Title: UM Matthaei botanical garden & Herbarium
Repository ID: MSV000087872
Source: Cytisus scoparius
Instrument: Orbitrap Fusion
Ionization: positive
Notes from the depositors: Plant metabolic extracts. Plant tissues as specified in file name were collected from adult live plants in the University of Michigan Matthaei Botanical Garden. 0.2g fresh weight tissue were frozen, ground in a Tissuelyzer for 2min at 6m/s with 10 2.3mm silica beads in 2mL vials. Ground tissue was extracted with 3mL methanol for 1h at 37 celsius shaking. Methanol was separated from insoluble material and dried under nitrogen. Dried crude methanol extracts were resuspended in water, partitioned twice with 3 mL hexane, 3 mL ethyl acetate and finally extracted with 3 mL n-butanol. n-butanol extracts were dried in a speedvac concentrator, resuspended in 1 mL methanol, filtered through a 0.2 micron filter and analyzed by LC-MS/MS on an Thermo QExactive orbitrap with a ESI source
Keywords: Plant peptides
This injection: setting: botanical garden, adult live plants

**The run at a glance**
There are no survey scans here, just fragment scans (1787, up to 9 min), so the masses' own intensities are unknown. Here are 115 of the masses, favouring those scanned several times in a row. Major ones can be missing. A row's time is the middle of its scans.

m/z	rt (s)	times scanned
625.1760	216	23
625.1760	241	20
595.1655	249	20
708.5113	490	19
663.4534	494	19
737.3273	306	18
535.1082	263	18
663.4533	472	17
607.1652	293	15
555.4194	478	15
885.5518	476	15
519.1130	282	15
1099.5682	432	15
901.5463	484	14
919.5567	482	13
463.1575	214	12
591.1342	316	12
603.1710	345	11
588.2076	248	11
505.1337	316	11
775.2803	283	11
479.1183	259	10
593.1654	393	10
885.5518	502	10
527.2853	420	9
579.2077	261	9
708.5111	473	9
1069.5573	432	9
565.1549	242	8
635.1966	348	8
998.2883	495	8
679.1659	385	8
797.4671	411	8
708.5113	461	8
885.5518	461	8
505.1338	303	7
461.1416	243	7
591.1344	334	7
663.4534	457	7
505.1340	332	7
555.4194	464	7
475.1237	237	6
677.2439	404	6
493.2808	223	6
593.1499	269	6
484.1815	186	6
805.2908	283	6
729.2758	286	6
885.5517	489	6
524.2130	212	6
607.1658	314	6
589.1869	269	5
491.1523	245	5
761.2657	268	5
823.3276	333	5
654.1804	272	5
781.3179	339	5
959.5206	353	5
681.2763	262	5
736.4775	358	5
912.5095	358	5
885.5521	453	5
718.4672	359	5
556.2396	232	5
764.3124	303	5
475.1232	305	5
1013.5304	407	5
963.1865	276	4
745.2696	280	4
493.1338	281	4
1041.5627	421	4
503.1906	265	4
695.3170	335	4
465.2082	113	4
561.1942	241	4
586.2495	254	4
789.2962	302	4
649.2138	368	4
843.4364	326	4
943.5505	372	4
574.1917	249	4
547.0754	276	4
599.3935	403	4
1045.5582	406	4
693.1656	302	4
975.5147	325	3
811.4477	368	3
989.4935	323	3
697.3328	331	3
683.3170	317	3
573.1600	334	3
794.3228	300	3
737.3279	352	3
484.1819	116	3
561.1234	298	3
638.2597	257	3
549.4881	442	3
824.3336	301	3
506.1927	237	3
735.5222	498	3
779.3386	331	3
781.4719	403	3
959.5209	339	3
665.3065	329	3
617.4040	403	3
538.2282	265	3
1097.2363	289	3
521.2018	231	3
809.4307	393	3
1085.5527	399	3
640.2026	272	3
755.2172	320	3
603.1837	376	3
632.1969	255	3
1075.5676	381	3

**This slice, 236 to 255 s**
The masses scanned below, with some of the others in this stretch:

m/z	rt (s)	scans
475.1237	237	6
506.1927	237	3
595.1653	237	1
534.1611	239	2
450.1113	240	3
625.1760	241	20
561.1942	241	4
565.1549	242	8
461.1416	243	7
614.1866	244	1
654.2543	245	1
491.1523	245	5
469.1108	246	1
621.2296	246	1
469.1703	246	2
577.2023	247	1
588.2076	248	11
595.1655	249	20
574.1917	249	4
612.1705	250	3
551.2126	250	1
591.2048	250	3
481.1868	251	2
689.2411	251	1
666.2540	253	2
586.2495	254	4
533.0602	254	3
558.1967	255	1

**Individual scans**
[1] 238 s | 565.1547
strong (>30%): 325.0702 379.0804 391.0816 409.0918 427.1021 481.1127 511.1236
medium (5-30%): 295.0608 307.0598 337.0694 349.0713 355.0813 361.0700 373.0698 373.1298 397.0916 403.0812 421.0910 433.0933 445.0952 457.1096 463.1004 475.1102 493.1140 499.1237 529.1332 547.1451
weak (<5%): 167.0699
C26H28O14, seen as [M+H]+. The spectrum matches Isoschaftoside, O=c1cc(-c2ccc(O)cc2)oc2c(C3OC(CO)C(O)C(O)C3O)c(O)c(C3OCC(O)C(O)C3O)c(O)c12 (MSI level 2). Could also be Schaftoside (O=c1cc(-c2ccc(O)cc2)oc2c(C3OCC(O)C(O)C3O)c(O)c(C3OC(CO)C(O)C(O)C3O)c(O)c12). Compound class: Phenylpropanoids and polyketides / Flavonoids.

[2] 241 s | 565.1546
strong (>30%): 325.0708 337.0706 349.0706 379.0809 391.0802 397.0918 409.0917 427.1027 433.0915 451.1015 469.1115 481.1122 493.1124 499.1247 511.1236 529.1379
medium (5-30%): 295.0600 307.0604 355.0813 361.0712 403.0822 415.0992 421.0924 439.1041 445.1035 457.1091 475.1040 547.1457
Neutral formula C26H28O14 ([M+H]+); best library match Isoschaftoside, SMILES C1(O)C(c2c(O)c(C3OCC(O)C(O)C3O)c(O)c3c(=O)cc(-c4ccc(O)cc4)oc23)OC(CO)C(O)C1O. The spectrum does not separate it from Schaftoside (O=c1cc(-c2ccc(O)cc2)oc2c(C3OCC(O)C(O)C3O)c(O)c(C3OC(CO)C(O)C(O)C3O)c(O)c12). Compound class: Flavonoids.

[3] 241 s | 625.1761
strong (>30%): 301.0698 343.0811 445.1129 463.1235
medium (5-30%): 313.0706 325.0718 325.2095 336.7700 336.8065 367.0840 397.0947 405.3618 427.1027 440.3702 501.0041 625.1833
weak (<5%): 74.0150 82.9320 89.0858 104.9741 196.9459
Ion formula C28H33O16+; adduct and structure open. Confidence 1.00.

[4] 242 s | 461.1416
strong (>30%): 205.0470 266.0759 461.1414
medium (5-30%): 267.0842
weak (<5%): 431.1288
C21H26NaO10+; most likely C21H26O10 as [M+Na]+. No structure assigned. Confidence 0.88.
Possible structures for C21H26O10 [M+Na]+ (probability):
COc1cc(C(=O)C(CO)Oc2c(OC)cc(C(O)C(O)CO)cc2OC)ccc1O (in silico) (0.23)
other (0.77)

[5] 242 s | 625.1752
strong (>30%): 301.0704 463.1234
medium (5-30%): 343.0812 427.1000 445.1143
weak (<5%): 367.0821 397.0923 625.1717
Ion formula C28H33O16+; adduct and structure open. Confidence 0.94. Class: Flavonoids.

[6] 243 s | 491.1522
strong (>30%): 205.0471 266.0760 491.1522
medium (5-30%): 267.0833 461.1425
C22H28NaO11+; most likely C22H28O11 as [M+Na]+. No structure assigned. Confidence 0.98.
Possible structures for C22H28O11 [M+Na]+ (probability):
COc1cc(C(=O)C(CO)Oc2c(OC)cc(C(O)C(O)CO)cc2OC)cc(OC)c1O (in silico) (0.19)
other (0.81)

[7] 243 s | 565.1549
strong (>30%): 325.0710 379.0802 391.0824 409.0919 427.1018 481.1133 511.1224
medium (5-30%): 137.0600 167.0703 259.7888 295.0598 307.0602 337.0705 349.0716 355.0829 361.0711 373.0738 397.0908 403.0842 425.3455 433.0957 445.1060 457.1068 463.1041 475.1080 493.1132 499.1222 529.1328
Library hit: Isoschaftoside; C26H28O14; [M+H]+; O=c1cc(-c2ccc(O)cc2)oc2c(C3OC(CO)C(O)C(O)C3O)c(O)c(C3OCC(O)C(O)C3O)c(O)c12. Alternative with the same formula: Schaftoside (O=c1cc(-c2ccc(O)cc2)oc2c(C3OCC(O)C(O)C3O)c(O)c(C3OC(CO)C(O)C(O)C3O)c(O)c12).

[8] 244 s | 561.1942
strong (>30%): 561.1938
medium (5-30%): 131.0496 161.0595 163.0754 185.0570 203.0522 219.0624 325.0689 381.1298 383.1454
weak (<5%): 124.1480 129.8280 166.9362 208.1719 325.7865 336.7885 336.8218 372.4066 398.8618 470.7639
[M+Na]+ of C26H34O12; a weak lead is COc1cc(C(O)C(CO)Oc2ccc(C=CCOC3OC(CO)C(O)C(O)C3O)cc2OC)ccc1O or something close to it. Confidence 0.50.
Possible structures for C26H34O12 [M+Na]+ (probability):
COc1cc(C(O)C(CO)Oc2ccc(C=CCOC3OC(CO)C(O)C(O)C3O)cc2OC)ccc1O (0.14)
COc1cc(C(OC2OC(CO)C(O)C(O)C2O)C(CO)Oc2ccc(C=CCO)cc2OC)ccc1O (0.05)
other (0.81)

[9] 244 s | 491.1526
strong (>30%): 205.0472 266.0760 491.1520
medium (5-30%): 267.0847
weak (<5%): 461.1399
C22H28NaO11+; most likely C22H28O11 as [M+Na]+. No structure assigned. Confidence 0.98.
Possible structures for C22H28O11 [M+Na]+ (probability):
COc1cc(C(=O)C(CO)Oc2c(OC)cc(C(O)C(O)CO)cc2OC)cc(OC)c1O (in silico) (0.19)
other (0.81)

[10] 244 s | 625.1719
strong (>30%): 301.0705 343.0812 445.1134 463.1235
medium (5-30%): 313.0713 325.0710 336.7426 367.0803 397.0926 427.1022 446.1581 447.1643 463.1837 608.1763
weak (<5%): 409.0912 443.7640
Ion formula C28H33O16+; adduct and structure open. Confidence 0.94. Class: Flavonoids.

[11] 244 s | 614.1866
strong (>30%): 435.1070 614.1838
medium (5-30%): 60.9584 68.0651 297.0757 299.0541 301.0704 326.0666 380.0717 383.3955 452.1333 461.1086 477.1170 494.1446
Formula candidates: C30H32NO13+ 0.65. Losses from the precursor: C6H10O5 to 452.1333.

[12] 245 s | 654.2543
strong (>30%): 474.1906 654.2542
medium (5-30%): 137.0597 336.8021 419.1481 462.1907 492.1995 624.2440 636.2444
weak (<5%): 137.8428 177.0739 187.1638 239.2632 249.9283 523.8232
Tentative composition C34H40NO12+. A better scan would help confirm this. Confidence 0.72.

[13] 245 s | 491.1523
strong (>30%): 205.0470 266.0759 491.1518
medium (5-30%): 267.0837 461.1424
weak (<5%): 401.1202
C22H28NaO11+; most likely C22H28O11 as [M+Na]+. No structure assigned. Confidence 0.98.
Possible structures for C22H28O11 [M+Na]+ (probability):
COc1cc(C(=O)C(CO)Oc2c(OC)cc(C(O)C(O)CO)cc2OC)cc(OC)c1O (in silico) (0.19)
other (0.81)

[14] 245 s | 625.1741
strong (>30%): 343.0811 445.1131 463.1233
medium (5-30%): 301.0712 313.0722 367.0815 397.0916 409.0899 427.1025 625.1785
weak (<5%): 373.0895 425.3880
Ion formula C28H33O16+; adduct and structure open. Confidence 1.00.

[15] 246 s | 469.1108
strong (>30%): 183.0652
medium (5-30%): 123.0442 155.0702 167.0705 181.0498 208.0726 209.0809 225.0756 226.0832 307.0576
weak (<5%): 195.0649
Tentative composition C22H22NaO10+. Confidence 0.51.

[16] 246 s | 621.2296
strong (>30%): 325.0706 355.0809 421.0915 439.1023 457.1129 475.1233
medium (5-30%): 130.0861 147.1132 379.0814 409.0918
Fragments with one fitting formula: 147.1132 C6H15N2O2+, 130.0861 C6H12NO2+.

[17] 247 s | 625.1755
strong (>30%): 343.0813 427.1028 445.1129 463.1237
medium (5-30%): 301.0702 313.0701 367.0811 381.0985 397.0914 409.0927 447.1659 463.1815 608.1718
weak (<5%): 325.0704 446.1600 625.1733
Ion formula C28H33O16+; adduct and structure open. Confidence 1.00.

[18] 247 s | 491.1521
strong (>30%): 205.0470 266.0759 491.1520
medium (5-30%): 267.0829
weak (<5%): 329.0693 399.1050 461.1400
C22H28NaO11+; most likely C22H28O11 as [M+Na]+. No structure assigned. Confidence 0.98.
Possible structures for C22H28O11 [M+Na]+ (probability):
COc1cc(C(=O)C(CO)Oc2c(OC)cc(C(O)C(O)CO)cc2OC)cc(OC)c1O (in silico) (0.19)
other (0.81)

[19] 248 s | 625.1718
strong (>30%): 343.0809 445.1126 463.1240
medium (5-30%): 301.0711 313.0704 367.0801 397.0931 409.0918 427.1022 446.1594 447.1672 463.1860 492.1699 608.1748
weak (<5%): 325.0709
Ion formula C28H33O16+; adduct and structure open. Confidence 1.00.

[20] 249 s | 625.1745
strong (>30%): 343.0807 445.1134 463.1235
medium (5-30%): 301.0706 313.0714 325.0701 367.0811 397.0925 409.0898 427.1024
Ion formula C28H33O16+; adduct and structure open. Confidence 1.00.

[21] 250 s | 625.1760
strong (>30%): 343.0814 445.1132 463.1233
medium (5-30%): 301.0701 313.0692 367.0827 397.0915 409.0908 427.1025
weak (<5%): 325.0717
Ion formula C28H33O16+; adduct and structure open. Confidence 1.00.

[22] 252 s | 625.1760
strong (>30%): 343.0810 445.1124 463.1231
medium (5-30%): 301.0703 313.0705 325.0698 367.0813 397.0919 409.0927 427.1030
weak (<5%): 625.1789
Ion formula C28H33O16+; adduct and structure open. Confidence 1.00.

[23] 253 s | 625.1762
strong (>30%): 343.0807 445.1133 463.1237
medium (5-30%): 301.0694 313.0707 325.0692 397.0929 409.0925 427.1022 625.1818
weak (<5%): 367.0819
Ion formula C28H33O16+; adduct and structure open. Confidence 1.00.

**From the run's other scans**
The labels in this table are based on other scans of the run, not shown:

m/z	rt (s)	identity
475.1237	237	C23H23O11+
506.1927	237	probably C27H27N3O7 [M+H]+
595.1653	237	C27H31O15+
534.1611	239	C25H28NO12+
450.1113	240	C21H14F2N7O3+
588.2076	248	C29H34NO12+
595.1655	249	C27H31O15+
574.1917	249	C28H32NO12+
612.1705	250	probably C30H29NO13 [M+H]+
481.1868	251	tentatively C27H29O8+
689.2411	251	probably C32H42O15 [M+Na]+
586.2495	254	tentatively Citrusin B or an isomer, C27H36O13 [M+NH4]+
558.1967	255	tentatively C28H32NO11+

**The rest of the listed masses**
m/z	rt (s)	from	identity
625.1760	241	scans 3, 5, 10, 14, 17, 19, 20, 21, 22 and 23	C28H33O16+
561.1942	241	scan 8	tentatively COc1cc(C(O)C(CO)Oc2ccc(C=CCOC3OC(CO)C(O)C(O)C3O)cc2OC)ccc1O or an isomer, C26H34O12 [M+Na]+
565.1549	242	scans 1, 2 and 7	putatively Isoschaftoside or an isomer, C26H28O14 [M+H]+
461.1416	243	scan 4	probably C21H26O10 [M+Na]+
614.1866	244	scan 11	unknown
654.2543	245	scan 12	tentatively C34H40NO12+
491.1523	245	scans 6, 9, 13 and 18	probably C22H28O11 [M+Na]+
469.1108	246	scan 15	tentatively C22H22NaO10+
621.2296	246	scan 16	unknown
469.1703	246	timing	probably [M+H]+ of the molecule that gives 491.1523 (C22H28O11)
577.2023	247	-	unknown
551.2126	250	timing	probably [M+H-H2O]+ of the molecule that gives 586.2495 (tentatively Citrusin B or an isomer)
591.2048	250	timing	probably [M+Na]+ of the molecule that gives 586.2495 (tentatively Citrusin B or an isomer)
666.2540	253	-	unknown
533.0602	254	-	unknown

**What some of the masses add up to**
- At 245 s, 2 masses probably come from one molecule, C22H28O11: 491.1523 [M+Na]+ and 469.1703 [M+H]+.
- At 254 s, 3 masses probably come from one molecule, tentatively Citrusin B or an isomer (C27H36O13): 586.2495 [M+NH4]+, 591.2048 [M+Na]+ and 551.2126 [M+H-H2O]+.